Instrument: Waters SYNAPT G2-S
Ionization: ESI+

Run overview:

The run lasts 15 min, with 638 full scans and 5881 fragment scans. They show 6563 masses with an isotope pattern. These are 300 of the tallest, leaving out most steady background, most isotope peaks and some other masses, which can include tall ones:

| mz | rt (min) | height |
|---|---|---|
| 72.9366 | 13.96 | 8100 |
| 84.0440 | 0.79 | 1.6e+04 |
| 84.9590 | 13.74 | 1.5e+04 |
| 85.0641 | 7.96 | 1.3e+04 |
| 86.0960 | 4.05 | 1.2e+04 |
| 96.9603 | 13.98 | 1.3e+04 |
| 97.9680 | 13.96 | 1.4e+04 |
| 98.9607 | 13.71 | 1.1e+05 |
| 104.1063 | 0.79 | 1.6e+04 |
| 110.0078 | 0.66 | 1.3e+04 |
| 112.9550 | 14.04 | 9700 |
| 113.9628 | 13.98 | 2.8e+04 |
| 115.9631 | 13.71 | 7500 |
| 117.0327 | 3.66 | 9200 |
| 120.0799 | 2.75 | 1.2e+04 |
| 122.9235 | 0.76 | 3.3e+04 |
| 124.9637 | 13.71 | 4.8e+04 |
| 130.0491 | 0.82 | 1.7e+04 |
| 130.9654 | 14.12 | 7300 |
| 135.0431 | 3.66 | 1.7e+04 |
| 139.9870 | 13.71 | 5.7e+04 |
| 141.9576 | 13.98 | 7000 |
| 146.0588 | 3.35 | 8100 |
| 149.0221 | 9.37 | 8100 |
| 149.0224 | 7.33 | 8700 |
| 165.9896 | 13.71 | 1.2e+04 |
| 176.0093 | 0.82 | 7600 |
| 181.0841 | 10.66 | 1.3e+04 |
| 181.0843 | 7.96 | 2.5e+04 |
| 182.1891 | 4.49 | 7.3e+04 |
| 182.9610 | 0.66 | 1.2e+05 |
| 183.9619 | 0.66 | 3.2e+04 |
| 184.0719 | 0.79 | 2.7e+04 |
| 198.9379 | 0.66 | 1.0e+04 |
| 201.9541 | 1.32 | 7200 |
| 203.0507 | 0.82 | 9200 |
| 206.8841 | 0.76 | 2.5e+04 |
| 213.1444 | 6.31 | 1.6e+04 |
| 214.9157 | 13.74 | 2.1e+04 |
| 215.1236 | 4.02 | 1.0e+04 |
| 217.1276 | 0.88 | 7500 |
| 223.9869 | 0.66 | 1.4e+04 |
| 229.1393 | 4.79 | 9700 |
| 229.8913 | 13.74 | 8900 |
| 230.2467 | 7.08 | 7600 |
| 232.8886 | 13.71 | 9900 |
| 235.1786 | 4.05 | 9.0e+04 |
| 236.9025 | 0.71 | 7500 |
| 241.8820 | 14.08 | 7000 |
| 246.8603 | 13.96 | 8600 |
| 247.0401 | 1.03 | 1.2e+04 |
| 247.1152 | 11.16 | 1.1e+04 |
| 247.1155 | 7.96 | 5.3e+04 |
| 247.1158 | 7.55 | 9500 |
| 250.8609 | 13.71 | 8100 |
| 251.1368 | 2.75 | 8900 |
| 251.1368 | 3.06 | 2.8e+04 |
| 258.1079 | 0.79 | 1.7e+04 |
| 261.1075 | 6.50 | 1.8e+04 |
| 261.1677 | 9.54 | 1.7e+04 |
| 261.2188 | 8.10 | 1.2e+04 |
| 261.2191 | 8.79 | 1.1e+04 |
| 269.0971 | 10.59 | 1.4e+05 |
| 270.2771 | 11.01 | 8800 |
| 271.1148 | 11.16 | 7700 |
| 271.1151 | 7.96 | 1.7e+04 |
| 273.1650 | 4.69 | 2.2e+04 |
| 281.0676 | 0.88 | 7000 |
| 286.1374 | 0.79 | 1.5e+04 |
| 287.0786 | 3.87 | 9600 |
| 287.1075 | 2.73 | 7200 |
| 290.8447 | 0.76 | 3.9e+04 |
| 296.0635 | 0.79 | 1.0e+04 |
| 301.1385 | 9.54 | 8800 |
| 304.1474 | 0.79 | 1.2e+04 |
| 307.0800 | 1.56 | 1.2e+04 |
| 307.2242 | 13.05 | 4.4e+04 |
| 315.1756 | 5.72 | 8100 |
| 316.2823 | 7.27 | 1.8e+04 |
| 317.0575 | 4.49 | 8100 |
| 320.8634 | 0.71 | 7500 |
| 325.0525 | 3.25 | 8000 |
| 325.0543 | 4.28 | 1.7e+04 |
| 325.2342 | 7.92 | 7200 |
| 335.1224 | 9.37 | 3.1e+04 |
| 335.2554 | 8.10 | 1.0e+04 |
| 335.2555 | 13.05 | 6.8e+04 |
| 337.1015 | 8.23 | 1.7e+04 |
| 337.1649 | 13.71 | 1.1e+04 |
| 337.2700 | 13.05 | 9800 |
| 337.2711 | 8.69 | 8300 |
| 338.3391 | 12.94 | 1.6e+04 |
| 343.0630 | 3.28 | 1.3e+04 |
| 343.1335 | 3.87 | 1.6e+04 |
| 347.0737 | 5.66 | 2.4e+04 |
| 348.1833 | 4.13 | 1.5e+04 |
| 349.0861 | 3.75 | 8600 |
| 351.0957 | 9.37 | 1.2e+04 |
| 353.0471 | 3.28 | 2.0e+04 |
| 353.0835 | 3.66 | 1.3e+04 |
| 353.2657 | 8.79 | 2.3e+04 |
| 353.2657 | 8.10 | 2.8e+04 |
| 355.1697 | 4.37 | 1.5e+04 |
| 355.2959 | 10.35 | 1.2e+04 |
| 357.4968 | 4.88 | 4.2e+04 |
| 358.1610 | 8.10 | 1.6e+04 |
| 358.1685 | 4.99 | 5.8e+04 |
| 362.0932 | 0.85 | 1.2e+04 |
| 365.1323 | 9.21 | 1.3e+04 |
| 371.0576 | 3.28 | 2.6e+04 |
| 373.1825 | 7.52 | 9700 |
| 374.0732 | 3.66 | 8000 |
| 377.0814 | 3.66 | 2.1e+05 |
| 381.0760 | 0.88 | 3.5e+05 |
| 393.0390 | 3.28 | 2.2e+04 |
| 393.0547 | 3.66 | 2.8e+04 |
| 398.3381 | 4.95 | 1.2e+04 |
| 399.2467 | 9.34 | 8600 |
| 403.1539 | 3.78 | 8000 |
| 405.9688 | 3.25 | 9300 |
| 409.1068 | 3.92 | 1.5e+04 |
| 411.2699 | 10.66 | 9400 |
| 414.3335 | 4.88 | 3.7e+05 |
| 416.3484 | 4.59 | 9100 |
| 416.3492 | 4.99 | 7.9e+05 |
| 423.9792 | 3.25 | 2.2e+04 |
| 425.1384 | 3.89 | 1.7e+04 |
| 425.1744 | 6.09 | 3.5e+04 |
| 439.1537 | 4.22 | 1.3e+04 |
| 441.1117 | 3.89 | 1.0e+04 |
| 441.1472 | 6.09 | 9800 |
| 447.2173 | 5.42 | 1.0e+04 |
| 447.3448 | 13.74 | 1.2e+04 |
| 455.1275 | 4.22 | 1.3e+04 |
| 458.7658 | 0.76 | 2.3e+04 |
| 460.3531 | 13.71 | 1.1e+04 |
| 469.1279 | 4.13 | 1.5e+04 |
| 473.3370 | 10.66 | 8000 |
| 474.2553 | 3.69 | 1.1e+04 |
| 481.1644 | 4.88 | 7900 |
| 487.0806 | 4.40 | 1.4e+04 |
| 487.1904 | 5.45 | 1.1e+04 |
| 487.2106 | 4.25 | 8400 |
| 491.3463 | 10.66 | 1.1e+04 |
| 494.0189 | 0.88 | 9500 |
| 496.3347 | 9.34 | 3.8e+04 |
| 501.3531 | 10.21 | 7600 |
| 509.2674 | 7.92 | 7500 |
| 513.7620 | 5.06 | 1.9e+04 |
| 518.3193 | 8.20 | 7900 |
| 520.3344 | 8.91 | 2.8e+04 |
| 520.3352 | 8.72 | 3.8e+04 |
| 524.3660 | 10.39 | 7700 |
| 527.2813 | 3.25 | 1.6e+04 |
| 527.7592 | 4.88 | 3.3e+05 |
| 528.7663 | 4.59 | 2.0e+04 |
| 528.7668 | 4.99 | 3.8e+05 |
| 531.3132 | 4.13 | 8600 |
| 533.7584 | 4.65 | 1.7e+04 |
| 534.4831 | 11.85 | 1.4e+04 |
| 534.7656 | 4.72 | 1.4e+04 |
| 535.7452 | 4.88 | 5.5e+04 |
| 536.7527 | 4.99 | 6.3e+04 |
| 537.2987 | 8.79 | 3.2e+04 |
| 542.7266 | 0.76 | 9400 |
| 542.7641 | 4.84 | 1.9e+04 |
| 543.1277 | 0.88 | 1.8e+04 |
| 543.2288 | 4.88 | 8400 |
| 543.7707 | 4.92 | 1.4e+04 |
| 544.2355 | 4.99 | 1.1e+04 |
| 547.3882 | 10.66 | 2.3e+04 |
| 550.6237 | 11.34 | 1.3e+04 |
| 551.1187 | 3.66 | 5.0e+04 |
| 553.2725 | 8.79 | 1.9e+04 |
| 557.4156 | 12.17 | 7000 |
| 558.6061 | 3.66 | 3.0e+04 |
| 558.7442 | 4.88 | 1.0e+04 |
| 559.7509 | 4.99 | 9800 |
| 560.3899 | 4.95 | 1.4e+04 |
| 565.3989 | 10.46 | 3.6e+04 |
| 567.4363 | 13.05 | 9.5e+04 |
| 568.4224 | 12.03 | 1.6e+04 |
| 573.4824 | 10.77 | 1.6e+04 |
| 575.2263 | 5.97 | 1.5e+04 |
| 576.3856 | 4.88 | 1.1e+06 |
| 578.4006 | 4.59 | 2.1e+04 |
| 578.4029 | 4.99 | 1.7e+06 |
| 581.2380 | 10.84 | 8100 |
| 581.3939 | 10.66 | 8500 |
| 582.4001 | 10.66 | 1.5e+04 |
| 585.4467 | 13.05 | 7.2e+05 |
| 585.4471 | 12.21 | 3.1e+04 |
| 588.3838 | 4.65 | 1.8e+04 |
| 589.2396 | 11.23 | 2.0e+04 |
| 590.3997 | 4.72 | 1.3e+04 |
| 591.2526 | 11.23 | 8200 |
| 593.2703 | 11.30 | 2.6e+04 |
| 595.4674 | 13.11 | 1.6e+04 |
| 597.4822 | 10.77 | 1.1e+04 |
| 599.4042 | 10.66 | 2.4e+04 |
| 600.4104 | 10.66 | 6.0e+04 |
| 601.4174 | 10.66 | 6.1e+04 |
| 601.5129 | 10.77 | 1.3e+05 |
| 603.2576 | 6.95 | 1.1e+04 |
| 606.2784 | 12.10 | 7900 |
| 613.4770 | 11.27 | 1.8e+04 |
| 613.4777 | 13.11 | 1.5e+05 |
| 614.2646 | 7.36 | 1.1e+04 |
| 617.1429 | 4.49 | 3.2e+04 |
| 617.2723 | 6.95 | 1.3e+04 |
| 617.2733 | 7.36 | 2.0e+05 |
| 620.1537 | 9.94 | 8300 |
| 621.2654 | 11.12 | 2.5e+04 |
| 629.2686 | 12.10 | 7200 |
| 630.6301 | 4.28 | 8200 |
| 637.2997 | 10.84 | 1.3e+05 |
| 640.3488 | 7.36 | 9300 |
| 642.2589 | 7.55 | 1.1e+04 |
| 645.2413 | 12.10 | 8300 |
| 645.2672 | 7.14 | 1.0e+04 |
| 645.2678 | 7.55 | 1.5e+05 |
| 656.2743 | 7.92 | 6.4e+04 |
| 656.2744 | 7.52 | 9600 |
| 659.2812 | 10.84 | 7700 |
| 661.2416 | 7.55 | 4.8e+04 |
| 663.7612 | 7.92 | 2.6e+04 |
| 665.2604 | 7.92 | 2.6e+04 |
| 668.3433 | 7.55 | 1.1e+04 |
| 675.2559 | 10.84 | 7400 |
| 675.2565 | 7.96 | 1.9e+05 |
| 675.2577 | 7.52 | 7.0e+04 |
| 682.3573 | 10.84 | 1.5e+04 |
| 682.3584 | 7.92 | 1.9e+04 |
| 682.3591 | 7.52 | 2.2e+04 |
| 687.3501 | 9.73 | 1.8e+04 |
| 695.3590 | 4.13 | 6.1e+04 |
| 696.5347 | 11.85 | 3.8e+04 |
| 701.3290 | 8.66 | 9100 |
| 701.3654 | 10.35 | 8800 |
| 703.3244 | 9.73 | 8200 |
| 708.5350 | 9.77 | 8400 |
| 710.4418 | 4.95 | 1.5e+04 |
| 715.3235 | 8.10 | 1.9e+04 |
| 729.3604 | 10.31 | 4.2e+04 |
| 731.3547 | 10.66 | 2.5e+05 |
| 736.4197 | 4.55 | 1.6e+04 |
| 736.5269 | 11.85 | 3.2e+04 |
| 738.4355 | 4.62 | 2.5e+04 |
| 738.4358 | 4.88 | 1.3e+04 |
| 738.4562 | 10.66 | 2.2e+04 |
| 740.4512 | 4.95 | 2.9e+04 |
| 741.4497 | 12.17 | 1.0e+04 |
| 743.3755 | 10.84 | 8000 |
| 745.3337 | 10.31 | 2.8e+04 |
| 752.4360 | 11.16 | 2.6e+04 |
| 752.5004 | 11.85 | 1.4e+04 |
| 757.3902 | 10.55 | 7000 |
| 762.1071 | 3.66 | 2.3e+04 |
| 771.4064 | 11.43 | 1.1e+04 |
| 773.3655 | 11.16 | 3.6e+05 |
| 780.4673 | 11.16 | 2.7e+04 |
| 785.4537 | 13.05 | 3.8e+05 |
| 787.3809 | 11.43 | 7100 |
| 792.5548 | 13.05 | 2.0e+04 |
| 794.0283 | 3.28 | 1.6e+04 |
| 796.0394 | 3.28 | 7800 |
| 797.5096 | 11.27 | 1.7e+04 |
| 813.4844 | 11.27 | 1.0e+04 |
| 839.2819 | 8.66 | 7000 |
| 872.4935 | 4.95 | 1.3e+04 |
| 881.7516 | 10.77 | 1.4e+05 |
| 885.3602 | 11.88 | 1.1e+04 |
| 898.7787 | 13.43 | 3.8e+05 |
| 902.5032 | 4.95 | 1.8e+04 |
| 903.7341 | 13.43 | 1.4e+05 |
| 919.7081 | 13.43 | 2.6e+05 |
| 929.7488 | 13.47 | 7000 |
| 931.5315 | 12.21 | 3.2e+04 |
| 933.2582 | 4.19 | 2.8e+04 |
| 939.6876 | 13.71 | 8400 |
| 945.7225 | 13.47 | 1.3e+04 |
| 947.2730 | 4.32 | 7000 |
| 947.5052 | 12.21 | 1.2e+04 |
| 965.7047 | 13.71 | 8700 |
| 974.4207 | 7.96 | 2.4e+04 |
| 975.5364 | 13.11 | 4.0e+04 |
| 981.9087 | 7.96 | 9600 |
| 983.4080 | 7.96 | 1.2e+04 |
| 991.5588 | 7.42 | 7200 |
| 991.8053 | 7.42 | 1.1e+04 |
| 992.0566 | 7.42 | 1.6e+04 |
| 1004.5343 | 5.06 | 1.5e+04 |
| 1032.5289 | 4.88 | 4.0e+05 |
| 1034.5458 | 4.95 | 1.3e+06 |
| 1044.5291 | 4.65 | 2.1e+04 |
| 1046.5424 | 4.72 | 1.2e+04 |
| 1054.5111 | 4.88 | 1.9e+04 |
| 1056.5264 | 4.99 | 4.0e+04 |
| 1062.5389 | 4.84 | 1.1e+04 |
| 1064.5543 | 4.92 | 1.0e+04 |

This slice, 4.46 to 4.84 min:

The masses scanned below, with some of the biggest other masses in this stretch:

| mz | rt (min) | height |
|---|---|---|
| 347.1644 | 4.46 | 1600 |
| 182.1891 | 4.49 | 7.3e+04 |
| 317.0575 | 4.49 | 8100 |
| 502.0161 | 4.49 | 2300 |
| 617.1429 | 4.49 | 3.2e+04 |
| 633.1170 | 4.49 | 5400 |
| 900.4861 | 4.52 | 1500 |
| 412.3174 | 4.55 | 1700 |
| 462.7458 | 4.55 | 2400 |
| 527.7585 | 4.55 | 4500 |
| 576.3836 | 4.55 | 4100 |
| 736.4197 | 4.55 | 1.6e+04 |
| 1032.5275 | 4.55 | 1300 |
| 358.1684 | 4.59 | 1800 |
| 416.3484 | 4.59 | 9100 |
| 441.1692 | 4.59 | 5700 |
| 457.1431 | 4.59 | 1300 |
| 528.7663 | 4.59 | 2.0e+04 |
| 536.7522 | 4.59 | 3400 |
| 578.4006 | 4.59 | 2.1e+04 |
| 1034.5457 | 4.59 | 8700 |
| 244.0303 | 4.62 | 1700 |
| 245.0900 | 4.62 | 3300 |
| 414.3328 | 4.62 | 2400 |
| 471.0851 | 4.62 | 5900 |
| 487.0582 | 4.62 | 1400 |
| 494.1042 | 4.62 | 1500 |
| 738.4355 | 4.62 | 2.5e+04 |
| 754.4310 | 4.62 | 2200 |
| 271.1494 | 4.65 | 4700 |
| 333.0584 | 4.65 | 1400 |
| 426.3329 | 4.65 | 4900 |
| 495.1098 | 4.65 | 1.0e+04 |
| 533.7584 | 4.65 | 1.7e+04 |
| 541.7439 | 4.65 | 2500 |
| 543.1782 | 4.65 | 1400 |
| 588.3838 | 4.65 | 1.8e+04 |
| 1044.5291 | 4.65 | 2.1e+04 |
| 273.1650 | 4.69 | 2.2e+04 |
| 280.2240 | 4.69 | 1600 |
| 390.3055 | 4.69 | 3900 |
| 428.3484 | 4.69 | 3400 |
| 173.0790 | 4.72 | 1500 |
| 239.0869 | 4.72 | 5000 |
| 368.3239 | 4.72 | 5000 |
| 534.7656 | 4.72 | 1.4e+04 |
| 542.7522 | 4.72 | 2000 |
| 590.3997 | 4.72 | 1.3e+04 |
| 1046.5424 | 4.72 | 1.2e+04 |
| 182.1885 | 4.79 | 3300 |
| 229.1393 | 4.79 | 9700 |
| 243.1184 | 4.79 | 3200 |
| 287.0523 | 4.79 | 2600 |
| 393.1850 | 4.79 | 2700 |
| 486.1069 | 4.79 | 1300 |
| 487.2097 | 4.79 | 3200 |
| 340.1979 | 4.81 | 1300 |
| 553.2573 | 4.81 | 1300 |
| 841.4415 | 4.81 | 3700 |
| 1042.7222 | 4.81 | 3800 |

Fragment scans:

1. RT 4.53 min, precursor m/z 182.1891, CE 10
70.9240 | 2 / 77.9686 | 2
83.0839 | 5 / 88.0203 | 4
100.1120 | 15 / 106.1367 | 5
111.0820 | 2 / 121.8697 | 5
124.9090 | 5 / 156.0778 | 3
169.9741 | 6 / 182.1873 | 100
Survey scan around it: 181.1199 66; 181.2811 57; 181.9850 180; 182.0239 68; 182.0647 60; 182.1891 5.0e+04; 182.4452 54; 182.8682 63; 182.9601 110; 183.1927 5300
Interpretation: Composition C12H24N+; not identified further.

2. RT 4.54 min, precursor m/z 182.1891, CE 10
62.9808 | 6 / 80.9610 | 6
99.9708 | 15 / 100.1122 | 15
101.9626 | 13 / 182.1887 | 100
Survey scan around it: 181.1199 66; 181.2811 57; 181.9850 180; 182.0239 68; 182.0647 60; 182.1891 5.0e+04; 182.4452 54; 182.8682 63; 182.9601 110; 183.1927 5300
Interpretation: Best ion formula, uncertain: C12H24N+.

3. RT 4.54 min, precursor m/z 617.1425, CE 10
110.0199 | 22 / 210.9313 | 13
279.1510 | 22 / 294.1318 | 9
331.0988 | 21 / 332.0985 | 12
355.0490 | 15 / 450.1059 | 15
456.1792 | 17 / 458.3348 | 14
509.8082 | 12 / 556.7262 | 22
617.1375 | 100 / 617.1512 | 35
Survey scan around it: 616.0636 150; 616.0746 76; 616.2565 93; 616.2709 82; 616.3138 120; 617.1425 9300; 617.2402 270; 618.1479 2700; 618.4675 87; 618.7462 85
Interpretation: Best ion formula, uncertain: C27H30NaO15+. Estimated probability 0.76. Class: Flavonoids.
Assigned peaks:
- 331.0988 = C12H20NaO9+
- 332.0985 = C19H17NaO4+•
- 617.1512 = precursor
Possible structures for C27H30O15 [M+Na]+ (probability):
- 0.17 kaempferol-3-O-rutinoside, CC1OC(OCC2OC(Oc3c(-c4ccc(O)cc4)oc4cc(O)cc(O)c4c3=O)C(O)C(O)C2O)C(O)C(O)C1O
- 0.06 Veronicastroside, CC1OC(OC2C(Oc3cc(O)c4c(=O)cc(-c5ccc(O)c(O)c5)oc4c3)OC(CO)C(O)C2O)C(O)C(O)C1O
- 0.77 something else

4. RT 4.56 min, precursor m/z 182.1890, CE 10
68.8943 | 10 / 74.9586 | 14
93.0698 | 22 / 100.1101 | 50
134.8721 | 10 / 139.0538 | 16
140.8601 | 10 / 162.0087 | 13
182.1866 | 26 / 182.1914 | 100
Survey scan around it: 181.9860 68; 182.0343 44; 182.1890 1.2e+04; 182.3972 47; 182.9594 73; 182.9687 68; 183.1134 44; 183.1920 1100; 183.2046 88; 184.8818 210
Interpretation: Composition C12H24N+; not identified further.

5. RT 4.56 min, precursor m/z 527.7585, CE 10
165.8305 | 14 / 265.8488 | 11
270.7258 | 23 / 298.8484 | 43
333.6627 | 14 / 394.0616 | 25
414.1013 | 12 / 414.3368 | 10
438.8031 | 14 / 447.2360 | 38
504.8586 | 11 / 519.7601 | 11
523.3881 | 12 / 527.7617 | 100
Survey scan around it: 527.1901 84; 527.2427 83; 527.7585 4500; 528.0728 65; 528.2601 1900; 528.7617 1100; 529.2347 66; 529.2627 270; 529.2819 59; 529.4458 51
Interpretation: Reads as multiply charged ion. Another ion of the same compound would help confirm this. Estimated probability 0.90.

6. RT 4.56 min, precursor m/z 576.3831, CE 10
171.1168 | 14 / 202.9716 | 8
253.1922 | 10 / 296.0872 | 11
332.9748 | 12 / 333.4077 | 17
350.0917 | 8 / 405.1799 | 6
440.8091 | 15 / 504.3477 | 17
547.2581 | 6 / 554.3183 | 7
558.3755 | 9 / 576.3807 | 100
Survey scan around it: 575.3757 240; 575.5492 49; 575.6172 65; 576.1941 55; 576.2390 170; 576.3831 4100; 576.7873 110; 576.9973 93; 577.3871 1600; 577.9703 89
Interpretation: Composition C33H54NO7+; not identified further. A better scan would help confirm this.

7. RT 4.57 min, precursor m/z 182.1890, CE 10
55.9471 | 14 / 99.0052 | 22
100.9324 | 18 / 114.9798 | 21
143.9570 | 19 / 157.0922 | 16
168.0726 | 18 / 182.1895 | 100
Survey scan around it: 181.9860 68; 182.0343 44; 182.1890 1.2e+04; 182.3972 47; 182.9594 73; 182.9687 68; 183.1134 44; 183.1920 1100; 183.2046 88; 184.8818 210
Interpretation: Composition C12H24N+; not identified further. A better scan would help confirm this. Some main peaks are unassigned, so the spectrum may be mixed.

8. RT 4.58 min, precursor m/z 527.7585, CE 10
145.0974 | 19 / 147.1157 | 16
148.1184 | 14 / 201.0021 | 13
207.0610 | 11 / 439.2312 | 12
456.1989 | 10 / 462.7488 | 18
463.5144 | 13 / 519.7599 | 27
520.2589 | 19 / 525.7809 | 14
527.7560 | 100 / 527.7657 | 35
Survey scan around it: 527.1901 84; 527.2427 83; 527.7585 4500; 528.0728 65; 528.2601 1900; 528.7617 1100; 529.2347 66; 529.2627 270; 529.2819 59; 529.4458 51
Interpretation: Reads as multiply charged ion. Another ion of the same compound would help confirm this. Estimated probability 0.90.

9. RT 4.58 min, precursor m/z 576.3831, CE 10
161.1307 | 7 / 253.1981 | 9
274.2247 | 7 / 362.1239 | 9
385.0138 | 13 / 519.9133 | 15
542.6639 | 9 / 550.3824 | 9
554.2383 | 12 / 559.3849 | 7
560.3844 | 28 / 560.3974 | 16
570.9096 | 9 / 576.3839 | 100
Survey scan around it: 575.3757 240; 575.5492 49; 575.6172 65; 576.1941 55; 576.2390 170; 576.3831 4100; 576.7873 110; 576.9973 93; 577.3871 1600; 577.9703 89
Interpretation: Composition C33H54NO7+; not identified further. A better scan would help confirm this.

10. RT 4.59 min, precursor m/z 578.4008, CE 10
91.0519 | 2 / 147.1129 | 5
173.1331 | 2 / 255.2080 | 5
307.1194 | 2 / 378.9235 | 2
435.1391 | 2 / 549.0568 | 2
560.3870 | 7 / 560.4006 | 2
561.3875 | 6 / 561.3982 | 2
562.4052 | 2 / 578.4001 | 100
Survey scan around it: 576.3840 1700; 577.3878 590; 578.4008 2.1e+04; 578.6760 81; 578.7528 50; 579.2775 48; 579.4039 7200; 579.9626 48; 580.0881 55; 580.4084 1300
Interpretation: Best ion formula, uncertain: C33H56NO7+. The call may need more than this one scan.

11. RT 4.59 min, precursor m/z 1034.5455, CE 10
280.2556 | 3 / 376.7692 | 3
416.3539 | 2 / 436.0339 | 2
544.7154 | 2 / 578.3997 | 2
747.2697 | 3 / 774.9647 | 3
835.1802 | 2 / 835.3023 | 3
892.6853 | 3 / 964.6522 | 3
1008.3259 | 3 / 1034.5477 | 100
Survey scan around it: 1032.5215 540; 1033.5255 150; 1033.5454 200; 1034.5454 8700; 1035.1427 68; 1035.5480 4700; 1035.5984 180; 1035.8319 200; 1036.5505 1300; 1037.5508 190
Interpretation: Best ion formula, uncertain: C50H84NO21+.

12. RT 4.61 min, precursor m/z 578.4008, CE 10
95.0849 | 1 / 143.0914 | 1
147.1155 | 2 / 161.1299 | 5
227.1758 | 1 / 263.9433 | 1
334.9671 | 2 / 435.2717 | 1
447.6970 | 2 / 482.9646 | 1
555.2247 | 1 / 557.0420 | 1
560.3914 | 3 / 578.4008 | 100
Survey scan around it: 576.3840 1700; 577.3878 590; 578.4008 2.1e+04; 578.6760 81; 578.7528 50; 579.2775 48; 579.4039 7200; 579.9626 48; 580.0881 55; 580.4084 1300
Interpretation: Losses from the precursor: H2O to 560.3914. No confident formula. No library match.

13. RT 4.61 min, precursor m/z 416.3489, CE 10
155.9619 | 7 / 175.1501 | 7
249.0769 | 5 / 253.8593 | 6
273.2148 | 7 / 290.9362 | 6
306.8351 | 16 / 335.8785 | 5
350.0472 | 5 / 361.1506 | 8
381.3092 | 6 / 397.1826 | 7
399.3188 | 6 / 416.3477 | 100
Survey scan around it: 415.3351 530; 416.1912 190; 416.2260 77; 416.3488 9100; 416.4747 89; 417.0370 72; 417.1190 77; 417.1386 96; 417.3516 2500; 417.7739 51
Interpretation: Composition C27H46NO2+; not identified further. A better scan would help confirm this.

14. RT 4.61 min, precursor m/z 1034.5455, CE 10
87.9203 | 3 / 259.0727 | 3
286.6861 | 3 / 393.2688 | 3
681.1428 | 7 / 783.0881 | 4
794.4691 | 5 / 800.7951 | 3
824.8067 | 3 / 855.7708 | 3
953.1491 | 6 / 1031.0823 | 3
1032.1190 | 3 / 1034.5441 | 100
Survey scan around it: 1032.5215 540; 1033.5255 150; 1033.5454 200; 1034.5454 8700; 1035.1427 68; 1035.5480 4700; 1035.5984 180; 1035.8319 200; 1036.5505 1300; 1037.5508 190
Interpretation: Best ion formula, uncertain: C50H84NO21+.

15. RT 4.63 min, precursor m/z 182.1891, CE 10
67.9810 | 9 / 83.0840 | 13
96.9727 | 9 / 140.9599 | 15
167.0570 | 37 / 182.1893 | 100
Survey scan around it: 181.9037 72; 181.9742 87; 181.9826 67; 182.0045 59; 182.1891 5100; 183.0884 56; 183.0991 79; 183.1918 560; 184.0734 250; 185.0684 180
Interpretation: Best ion formula, uncertain: C12H24N+.

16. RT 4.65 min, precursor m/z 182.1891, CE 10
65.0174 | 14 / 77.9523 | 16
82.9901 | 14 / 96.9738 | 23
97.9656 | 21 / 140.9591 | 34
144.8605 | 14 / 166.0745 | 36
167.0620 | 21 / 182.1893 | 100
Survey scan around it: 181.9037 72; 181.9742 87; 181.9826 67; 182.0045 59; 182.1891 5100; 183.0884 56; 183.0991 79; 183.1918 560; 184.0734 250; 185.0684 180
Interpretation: Composition C12H24N+; not identified further. A better scan would help confirm this. Some main peaks are unassigned, so the spectrum may be mixed.

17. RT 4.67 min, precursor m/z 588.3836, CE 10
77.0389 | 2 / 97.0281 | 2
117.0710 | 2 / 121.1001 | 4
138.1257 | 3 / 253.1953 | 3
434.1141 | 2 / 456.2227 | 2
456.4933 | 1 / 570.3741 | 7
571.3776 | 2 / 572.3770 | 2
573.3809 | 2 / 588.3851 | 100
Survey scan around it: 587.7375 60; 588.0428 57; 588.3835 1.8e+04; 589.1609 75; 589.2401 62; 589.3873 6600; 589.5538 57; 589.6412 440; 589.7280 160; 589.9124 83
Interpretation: Losses from the precursor: H2O to 570.3741. No confident formula. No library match.

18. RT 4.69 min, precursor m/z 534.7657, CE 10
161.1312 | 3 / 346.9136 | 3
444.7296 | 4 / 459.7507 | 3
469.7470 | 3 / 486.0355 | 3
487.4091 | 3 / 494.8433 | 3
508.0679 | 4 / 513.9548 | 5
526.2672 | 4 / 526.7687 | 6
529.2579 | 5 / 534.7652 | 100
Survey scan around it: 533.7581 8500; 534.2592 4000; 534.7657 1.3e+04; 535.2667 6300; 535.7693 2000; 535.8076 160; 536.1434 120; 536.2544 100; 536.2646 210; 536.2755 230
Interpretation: Reads as multiply charged ion. Another ion of the same compound would help confirm this. Estimated probability 0.90.

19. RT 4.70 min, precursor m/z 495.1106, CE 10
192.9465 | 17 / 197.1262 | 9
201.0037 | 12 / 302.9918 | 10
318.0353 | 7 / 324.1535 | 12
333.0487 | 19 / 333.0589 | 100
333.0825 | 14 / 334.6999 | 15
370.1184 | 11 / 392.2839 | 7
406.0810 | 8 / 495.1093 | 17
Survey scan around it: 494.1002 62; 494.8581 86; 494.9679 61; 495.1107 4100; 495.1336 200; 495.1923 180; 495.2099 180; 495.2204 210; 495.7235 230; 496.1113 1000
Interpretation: Composition C22H23O13+; not identified further. Estimated probability 0.96. Class: Flavonoids.
Assigned peaks:
- 333.0589 = C16H13O8+ (C6H10O5 lost)
- 333.0825 = C13H17O10+ (C9H6O3 lost)
- 495.1093 = precursor

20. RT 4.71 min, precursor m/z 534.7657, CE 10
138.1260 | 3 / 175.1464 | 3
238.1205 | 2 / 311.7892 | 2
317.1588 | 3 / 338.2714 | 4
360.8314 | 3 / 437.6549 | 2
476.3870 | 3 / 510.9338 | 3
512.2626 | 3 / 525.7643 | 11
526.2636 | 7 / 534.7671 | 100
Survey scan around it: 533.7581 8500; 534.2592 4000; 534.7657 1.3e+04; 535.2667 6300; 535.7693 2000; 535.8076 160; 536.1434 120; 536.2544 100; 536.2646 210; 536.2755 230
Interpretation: Reads as multiply charged ion. Another ion of the same compound would help confirm this. Estimated probability 0.90.

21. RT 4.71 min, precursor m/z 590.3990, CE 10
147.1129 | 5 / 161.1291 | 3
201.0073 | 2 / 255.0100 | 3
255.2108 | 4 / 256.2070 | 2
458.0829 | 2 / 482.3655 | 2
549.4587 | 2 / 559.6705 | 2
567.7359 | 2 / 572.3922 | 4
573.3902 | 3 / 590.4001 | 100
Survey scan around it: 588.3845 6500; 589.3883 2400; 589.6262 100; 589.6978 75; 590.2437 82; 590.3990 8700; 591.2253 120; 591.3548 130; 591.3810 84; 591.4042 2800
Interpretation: Losses from the precursor: H2O to 572.3922. No confident formula. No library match.

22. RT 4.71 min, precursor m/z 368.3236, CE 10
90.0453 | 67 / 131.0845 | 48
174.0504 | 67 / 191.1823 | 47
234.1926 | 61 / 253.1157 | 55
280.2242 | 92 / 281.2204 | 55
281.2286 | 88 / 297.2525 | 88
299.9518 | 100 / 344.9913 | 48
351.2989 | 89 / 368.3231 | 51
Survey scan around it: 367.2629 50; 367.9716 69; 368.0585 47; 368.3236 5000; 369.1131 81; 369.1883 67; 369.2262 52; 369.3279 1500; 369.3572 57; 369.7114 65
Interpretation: Losses from the precursor: NH3 to 351.2989. No confident formula. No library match.

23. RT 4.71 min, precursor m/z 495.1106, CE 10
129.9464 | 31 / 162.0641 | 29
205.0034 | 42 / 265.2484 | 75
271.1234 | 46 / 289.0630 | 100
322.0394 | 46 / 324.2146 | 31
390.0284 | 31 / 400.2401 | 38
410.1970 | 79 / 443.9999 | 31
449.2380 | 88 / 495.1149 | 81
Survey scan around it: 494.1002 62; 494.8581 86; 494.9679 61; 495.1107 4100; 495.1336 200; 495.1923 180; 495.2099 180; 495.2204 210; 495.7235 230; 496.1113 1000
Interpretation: Composition C22H23O13+; not identified further. A better scan would help confirm this. Some main peaks are unassigned, so the spectrum may be mixed.

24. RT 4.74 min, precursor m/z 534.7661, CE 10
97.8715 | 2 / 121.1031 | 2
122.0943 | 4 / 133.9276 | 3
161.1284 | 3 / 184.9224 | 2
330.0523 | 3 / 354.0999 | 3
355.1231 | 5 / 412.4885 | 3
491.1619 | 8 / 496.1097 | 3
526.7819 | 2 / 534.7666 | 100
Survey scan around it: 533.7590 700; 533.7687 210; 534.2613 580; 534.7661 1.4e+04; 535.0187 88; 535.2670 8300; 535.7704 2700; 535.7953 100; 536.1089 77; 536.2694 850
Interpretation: Reads as multiply charged ion. Another ion of the same compound would help confirm this. Estimated probability 0.90.

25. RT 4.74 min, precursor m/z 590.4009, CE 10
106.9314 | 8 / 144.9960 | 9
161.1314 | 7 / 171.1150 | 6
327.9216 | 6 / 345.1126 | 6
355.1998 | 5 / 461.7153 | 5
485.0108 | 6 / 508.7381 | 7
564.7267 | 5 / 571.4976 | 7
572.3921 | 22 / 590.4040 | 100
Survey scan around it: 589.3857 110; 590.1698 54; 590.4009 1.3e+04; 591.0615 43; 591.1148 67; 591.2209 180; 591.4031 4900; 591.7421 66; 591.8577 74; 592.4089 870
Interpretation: Losses from the precursor: H2O to 572.3921. No confident formula. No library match.

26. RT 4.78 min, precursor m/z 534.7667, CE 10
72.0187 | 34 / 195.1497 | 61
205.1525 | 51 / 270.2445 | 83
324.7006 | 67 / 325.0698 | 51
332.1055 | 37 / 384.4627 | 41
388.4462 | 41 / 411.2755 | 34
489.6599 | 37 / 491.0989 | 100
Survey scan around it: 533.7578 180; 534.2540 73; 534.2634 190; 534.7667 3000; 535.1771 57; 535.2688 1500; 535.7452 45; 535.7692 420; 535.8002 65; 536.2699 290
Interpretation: Reads as multiply charged ion. Another ion of the same compound would help confirm this. Estimated probability 0.90.

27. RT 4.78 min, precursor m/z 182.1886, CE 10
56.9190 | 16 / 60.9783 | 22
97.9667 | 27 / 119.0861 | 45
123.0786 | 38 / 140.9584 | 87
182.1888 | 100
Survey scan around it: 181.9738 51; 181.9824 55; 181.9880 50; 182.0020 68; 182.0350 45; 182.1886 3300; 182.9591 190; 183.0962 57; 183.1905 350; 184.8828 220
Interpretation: Best ion formula, uncertain: C12H24N+. Some main peaks are unassigned, so the spectrum may be mixed.

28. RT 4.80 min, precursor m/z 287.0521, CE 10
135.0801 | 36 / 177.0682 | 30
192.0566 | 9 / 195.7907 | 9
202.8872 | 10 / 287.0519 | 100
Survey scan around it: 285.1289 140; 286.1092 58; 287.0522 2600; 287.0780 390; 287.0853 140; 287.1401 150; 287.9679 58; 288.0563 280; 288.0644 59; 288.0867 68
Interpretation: Candidate ion formulas, none certain: C15H11O6+ 0.52. Top candidate: [M+H]+ of C15H10O6. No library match.

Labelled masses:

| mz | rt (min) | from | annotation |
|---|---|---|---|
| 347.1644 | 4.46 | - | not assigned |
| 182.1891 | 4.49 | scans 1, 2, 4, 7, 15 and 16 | probably C12H24N+ |
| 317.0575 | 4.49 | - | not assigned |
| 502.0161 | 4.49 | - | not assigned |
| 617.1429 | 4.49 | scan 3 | tentatively C27H30NaO15+ |
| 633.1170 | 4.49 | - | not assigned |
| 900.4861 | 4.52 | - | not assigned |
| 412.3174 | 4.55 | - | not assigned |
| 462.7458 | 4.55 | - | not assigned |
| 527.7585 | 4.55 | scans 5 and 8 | probably a multiply charged ion |
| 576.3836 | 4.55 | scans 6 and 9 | probably C33H54NO7+ |
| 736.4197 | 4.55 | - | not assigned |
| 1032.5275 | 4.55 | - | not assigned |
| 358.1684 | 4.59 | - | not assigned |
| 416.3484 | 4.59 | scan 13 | probably C27H46NO2+ |
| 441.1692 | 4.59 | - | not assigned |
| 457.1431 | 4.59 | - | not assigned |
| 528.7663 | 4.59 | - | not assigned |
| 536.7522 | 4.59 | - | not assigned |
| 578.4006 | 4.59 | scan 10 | tentatively C33H56NO7+ |
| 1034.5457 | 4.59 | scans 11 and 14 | tentatively C50H84NO21+ |
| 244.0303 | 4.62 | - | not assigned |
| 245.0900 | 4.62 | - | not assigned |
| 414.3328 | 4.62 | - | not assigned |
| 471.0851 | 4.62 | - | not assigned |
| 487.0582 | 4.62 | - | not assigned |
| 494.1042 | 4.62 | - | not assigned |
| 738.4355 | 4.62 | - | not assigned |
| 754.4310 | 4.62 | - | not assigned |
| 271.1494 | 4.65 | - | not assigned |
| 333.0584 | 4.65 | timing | probably an in-source fragment of the molecule that gives 495.1098 (C22H23O13+) |
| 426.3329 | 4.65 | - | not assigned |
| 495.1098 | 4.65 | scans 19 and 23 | C22H23O13+ |
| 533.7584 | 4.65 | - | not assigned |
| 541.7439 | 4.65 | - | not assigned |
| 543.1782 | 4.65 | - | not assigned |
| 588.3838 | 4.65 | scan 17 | not assigned |
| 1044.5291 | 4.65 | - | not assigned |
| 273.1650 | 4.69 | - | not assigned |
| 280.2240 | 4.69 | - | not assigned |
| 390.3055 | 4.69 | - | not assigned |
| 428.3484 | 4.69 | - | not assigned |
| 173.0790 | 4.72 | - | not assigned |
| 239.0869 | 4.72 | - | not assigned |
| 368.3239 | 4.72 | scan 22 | not assigned |
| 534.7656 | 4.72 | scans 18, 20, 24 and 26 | probably a multiply charged ion |
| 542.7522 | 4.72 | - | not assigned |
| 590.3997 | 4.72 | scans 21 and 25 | not assigned |
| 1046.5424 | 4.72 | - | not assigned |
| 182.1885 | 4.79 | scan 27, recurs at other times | tentatively C12H24N+ (the spectrum may be mixed) (perhaps background, or a peak's tail) |
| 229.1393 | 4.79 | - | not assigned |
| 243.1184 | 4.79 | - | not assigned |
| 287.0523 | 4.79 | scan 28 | not assigned |
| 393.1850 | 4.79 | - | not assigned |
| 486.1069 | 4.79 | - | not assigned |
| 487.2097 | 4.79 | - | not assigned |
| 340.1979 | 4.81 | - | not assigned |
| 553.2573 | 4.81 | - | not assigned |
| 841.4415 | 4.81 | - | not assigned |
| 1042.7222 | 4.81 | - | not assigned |